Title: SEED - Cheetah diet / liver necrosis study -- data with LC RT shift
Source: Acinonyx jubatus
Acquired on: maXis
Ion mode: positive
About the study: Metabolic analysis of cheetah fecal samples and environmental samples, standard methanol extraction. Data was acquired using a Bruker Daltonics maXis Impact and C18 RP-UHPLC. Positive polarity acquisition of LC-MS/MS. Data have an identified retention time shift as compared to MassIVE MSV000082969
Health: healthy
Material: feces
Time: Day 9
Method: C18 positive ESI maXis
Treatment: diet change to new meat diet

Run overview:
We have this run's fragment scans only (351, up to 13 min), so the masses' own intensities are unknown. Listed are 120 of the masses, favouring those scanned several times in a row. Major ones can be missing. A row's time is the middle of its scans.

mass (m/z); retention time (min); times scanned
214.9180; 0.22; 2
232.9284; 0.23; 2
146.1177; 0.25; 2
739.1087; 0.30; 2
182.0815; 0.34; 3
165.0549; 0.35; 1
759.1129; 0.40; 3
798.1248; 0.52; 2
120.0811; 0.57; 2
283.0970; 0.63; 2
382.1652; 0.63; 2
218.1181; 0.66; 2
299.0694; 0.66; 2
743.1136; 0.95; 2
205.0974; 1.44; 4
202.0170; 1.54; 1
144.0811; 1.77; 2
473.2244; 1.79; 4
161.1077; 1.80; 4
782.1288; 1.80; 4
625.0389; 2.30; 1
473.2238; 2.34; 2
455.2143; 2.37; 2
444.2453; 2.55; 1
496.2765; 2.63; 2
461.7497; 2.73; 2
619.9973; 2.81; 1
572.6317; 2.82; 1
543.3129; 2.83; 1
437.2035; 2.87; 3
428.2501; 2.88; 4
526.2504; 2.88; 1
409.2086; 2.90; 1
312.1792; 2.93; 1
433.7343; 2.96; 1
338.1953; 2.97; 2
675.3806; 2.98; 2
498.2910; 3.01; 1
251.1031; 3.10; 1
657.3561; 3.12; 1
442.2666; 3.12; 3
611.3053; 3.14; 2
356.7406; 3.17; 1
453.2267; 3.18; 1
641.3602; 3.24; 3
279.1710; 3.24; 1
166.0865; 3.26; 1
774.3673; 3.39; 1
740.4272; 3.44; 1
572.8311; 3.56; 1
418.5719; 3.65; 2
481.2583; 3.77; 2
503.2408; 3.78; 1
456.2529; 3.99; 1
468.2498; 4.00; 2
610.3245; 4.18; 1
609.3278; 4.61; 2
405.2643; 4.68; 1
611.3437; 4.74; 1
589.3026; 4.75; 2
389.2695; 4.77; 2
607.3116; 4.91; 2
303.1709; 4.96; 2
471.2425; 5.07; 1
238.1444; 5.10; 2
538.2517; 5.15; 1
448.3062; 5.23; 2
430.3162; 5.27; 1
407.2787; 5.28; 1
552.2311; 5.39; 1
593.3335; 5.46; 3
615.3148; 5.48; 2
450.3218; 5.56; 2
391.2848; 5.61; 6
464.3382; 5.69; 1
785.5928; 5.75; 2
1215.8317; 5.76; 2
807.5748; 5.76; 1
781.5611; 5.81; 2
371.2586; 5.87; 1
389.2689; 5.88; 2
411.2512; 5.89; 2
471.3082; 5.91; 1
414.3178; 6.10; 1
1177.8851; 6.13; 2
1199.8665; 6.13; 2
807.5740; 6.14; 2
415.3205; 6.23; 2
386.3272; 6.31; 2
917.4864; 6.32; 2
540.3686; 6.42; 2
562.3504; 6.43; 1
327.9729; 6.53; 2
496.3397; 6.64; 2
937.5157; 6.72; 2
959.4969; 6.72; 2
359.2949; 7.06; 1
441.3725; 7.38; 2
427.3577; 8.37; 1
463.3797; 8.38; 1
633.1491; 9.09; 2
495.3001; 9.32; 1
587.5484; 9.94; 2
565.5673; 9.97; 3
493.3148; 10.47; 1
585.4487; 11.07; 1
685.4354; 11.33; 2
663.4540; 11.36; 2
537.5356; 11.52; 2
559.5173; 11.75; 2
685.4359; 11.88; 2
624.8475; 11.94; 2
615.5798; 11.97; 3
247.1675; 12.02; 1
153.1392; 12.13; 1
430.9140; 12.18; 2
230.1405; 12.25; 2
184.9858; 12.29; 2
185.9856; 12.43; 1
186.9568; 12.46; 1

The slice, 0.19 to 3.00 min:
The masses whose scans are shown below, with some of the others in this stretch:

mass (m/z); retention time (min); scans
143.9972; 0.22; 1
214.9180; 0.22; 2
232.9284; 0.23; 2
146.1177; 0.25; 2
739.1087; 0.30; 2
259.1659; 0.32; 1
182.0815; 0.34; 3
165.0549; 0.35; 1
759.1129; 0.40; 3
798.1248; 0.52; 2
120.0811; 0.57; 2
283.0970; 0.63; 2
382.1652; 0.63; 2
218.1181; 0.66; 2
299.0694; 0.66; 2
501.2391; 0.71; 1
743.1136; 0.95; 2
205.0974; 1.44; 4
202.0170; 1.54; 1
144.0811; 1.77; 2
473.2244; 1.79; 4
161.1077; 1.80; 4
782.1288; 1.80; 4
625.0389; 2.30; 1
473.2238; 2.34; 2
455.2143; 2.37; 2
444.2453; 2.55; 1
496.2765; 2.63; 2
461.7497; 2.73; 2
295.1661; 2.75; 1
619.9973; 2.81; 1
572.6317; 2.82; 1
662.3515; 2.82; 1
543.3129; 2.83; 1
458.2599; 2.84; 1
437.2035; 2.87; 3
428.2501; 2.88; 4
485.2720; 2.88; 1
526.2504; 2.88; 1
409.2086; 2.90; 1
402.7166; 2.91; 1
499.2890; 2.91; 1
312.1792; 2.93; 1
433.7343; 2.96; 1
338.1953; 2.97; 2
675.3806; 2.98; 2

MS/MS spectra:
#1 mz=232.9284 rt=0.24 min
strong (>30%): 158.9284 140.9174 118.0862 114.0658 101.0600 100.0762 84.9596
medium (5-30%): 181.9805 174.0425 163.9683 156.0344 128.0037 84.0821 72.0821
Likely inorganic or metal-containing ion. A better scan would help confirm this.

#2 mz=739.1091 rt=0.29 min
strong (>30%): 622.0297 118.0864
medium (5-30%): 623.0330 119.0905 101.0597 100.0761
By mass alone: 118.0864 C5H12NO2+, 100.0761 C5H10NO+.

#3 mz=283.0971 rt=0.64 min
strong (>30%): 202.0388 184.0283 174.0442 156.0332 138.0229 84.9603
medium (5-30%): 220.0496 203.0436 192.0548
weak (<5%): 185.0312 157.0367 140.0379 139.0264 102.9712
Probably not a sample metabolite as such: calcium adduct ion, CaC11H19N2O4+.

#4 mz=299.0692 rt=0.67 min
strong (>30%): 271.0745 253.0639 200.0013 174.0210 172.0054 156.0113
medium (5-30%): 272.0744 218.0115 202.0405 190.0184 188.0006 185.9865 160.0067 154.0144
Probably not a sample metabolite as such: iron adduct ion, FeC11H19N2O4+.

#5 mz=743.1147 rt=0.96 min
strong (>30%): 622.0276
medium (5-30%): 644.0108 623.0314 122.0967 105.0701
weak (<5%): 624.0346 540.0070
By mass alone: 122.0967 C8H12N+, 105.0701 C8H9+. Candidate ion formulas, none certain: C20H32N4O24P+ 0.26.

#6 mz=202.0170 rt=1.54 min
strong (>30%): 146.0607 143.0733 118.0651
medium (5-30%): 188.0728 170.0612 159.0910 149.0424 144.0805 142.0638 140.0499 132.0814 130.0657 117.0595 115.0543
Unassigned.

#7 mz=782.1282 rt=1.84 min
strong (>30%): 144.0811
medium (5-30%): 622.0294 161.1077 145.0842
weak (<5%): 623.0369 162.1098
By mass alone: 161.1077 C10H13N2+, 144.0811 C10H10N+.

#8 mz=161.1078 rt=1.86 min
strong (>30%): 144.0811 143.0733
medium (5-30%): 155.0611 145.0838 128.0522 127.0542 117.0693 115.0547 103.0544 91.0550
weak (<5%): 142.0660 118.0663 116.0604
Likely Tryptamine, NCCc1c[nH]c2ccccc12 (C10H12N2, [M+H]+).
Annotated peaks:
m/z 91.0550 C7H7+ (loss of C3H6N2)
m/z 103.0544 C8H7+ (loss of C2H6N2)
m/z 115.0547 C9H7+ (loss of CH6N2)
m/z 117.0693 C9H9+ (loss of CH4N2)
m/z 143.0733 C10H9N+•
m/z 144.0811 C10H10N+ (loss of NH3)
Structure candidates for C10H12N2 [M+H]+, most likely first:
Tryptamine, NCCc1c[nH]c2ccccc12 (83%)
not listed (17%)

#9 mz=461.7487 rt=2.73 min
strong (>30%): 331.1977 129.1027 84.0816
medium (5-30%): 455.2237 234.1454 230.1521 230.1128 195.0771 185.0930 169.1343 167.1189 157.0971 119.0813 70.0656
By mass alone: 169.1343 C9H17N2O+, 167.1189 C9H15N2O+, 129.1027 C6H13N2O+, 119.0813 C4H11N2O2+, 84.0816 C5H10N+, 70.0656 C4H8N+. Commonly read as 84.0816 (lysine or pipecolate immonium), though other structures fit.

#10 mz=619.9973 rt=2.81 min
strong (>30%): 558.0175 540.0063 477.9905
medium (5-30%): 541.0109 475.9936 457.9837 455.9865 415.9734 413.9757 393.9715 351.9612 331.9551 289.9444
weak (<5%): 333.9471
Likely inorganic or metal-containing ion.

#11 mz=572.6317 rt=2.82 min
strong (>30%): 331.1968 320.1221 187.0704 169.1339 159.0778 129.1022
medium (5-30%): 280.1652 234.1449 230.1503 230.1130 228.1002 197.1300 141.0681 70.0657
By mass alone: 70.0657 C4H8N+. Commonly read as 70.0657 (proline immonium), though other structures fit.

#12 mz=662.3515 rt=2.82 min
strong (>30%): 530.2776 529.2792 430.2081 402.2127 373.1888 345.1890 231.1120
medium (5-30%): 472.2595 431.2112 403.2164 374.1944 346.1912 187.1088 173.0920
By mass alone: 173.0920 C7H13N2O3+.

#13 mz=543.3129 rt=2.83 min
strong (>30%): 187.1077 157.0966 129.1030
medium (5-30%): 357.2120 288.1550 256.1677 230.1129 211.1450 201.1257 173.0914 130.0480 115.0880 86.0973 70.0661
C24H43N6O8+; most likely C24H42N6O8 as [M+H]+. No structure assigned. A better scan would help confirm this.
Annotated peaks:
m/z 70.0661 C4H8N+
m/z 86.0973 C5H12N+
m/z 129.1030 C6H13N2O+
m/z 187.1077 C8H15N2O3+
m/z 201.1257 C12H15N3+•
m/z 211.1450 C11H19N2O2+

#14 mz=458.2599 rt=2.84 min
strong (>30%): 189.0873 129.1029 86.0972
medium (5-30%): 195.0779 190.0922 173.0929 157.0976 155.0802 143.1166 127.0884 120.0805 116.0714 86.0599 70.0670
By mass alone: 129.1029 C6H13N2O+, 120.0805 C8H10N+, 116.0714 C5H10NO2+, 86.0972 C5H12N+, 86.0599 C4H8NO+. Commonly read as 120.0805 (phenylalanine immonium), 86.0972 (leucine or isoleucine immonium), though other structures fit.

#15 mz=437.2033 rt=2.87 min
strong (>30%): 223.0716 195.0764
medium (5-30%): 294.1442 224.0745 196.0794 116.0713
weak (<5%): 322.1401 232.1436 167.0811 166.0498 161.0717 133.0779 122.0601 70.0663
Tentative composition C20H29N4O7+.
Annotated peaks:
m/z 116.0713 C5H10NO2+
m/z 195.0764 C9H11N2O3+
m/z 223.0716 C10H11N2O4+
m/z 294.1442 C14H20N3O4+ (loss of C6H9NO3)
m/z 322.1401 C15H20N3O5+ (loss of C5H9NO2)

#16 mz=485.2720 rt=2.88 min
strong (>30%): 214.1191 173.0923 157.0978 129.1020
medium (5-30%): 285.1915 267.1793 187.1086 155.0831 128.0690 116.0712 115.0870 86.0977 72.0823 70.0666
C21H37N6O7+; most likely C21H36N6O7 as [M+H]+. No structure assigned.
Annotated peaks:
m/z 115.0870 C5H11N2O+
m/z 116.0712 C5H10NO2+
m/z 129.1020 C6H13N2O+
m/z 157.0978 C7H13N2O2+
m/z 173.0923 C7H13N2O3+
m/z 187.1086 C8H15N2O3+
m/z 214.1191 C9H16N3O3+
m/z 267.1793 C8H23N6O4+
m/z 285.1915 C13H25N4O3+
Structure candidates for C21H36N6O7 [M+H]+, most likely first:
CC(C)C(NC(=O)CN)C(=O)NCC(=O)NC(C(=O)N1CCCC1C(=O)NCC(=O)O)C(C)C (in silico) (19%)
not listed (81%)

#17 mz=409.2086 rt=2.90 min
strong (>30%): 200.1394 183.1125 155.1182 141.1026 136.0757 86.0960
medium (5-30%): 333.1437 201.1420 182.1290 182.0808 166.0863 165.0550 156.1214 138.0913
Tentatively Asn-Leu-Tyr, CC(C)CC(NC(=O)C(N)CC(N)=O)C(=O)NC(Cc1ccc(O)cc1)C(=O)O or a related isomer (C19H28N4O6, [M+H]+).
Annotated peaks:
m/z 86.0960 C5H12N+
m/z 136.0757 C8H10NO+
m/z 138.0913 C8H12NO+
m/z 141.1026 C7H13N2O+
m/z 155.1182 C8H15N2O+
m/z 165.0550 C9H9O3+
m/z 166.0863 C9H12NO2+
m/z 182.0808 C9H12NO3+
m/z 182.1290 C9H16N3O+
m/z 183.1125 C9H15N2O2+
m/z 200.1394 C9H18N3O2+
m/z 333.1437 C17H21N2O5+ (loss of C2H8N2O)
Structure candidates for C19H28N4O6 [M+H]+, most likely first:
Asn-Leu-Tyr, CC(C)CC(NC(=O)C(N)CC(N)=O)C(=O)NC(Cc1ccc(O)cc1)C(=O)O (42%)
Asn-Ile-Tyr, CCC(C)C(NC(=O)C(N)CC(N)=O)C(=O)NC(Cc1ccc(O)cc1)C(=O)O (10%)
not listed (48%)

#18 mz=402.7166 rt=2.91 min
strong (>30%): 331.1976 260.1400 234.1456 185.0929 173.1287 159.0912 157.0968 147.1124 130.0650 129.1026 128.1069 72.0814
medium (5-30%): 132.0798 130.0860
By mass alone: 159.0912 C10H11N2+, 147.1124 C6H15N2O2+, 130.0650 C9H8N+, 72.0814 C4H10N+. Commonly read as 159.0912 (tryptophan immonium), 130.0650 (indole methylene), though other structures fit.

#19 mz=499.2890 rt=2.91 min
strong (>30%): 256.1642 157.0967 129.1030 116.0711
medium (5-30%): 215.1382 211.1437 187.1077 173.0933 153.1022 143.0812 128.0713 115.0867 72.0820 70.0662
Tentatively CC(NC(=O)C(NC(=O)CNC(=O)C(NC(=O)CN)C(C)C)C(C)C)C(=O)N1CCCC1C(=O)O or a related isomer (C22H38N6O7, [M+H]+).
Annotated peaks:
m/z 70.0662 C4H8N+
m/z 115.0867 C5H11N2O+
m/z 116.0711 C5H10NO2+
m/z 128.0713 C6H10NO2+
m/z 129.1030 C6H13N2O+
m/z 143.0812 C6H11N2O2+
m/z 153.1022 C8H13N2O+
m/z 157.0967 C7H13N2O2+
m/z 173.0933 C7H13N2O3+
m/z 187.1077 C8H15N2O3+
m/z 256.1642 C10H20N6O2+•

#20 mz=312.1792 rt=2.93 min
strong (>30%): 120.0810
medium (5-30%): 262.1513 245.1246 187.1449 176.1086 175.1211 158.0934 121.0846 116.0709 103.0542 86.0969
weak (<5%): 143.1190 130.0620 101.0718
By mass alone: 120.0810 C8H10N+, 116.0709 C5H10NO2+, 103.0542 C8H7+, 86.0969 C5H12N+. Commonly read as 120.0810 (phenylalanine immonium), though other structures fit.

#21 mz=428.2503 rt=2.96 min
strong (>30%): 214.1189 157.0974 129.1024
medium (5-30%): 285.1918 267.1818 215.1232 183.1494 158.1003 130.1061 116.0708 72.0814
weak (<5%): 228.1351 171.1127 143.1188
Tentatively CC(C)C(NC(=O)CN)C(=O)NCC(=O)NC(C(=O)N1CCCC1C(=O)O)C(C)C or a related isomer (C19H33N5O6, [M+H]+). Likely class: Polypeptides.
Annotated peaks:
m/z 72.0814 C4H10N+
m/z 116.0708 C5H10NO2+
m/z 129.1024 C6H13N2O+
m/z 143.1188 C7H15N2O+
m/z 157.0974 C7H13N2O2+
m/z 183.1494 C10H19N2O+
m/z 214.1189 C9H16N3O3+
m/z 228.1351 C10H18N3O3+
m/z 285.1918 C13H25N4O3+ (loss of C6H9NO3)

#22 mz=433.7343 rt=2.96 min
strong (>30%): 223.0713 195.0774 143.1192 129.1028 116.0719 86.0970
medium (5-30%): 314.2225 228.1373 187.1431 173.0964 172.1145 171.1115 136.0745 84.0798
By mass alone: 143.1192 C7H15N2O+, 129.1028 C6H13N2O+, 86.0970 C5H12N+. Commonly read as 86.0970 (leucine or isoleucine immonium), though other structures fit.

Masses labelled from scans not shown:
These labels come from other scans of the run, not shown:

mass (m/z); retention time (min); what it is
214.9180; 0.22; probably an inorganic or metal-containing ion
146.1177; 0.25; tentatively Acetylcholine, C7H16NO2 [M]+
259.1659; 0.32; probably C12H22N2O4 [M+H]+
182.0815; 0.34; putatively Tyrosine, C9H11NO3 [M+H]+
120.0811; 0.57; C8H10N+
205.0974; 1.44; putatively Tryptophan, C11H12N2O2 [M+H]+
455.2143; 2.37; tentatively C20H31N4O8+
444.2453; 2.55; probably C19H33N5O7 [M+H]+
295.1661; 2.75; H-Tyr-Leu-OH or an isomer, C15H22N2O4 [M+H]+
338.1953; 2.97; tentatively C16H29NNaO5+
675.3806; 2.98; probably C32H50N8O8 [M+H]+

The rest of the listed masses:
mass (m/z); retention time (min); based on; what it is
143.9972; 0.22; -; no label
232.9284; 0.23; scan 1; probably an inorganic or metal-containing ion
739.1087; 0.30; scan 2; no label
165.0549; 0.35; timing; probably [M+H-NH3]+ of the molecule that gives 182.0815 (putatively Tyrosine)
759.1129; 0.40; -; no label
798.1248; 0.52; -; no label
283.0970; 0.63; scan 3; probably a calcium adduct ion
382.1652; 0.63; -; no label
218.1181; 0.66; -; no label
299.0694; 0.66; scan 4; probably an iron adduct ion
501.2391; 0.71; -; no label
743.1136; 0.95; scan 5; no label
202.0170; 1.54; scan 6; no label
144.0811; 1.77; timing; probably [M+H-NH3]+ of the molecule that gives 161.1077 (likely Tryptamine)
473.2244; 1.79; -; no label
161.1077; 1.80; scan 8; likely Tryptamine, C10H12N2 [M+H]+
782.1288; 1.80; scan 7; no label
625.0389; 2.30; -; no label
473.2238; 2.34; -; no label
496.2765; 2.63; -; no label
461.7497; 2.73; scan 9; no label
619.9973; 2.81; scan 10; probably an inorganic or metal-containing ion
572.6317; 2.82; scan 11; no label
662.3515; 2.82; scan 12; no label
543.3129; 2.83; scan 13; probably C24H42N6O8 [M+H]+
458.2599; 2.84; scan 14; no label
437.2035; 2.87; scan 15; tentatively C20H29N4O7+
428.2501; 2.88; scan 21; tentatively CC(C)C(NC(=O)CN)C(=O)NCC(=O)NC(C(=O)N1CCCC1C(=O)O)C(C)C or an isomer, C19H33N5O6 [M+H]+
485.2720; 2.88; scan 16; probably C21H36N6O7 [M+H]+
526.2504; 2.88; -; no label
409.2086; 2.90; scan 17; tentatively Asn-Leu-Tyr or an isomer, C19H28N4O6 [M+H]+
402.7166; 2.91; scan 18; no label
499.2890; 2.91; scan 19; tentatively CC(NC(=O)C(NC(=O)CNC(=O)C(NC(=O)CN)C(C)C)C(C)C)C(=O)N1CCCC1C(=O)O or an isomer, C22H38N6O7 [M+H]+
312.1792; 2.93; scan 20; no label
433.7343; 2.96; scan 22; no label

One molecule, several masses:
- At 0.34 min, 2 masses probably come from one molecule, putatively Tyrosine (C9H11NO3): 182.0815 [M+H]+ and 165.0549 [M+H-NH3]+.
- At 1.80 min, 2 masses probably come from one molecule, likely Tryptamine (C10H12N2): 161.1077 [M+H]+ and 144.0811 [M+H-NH3]+.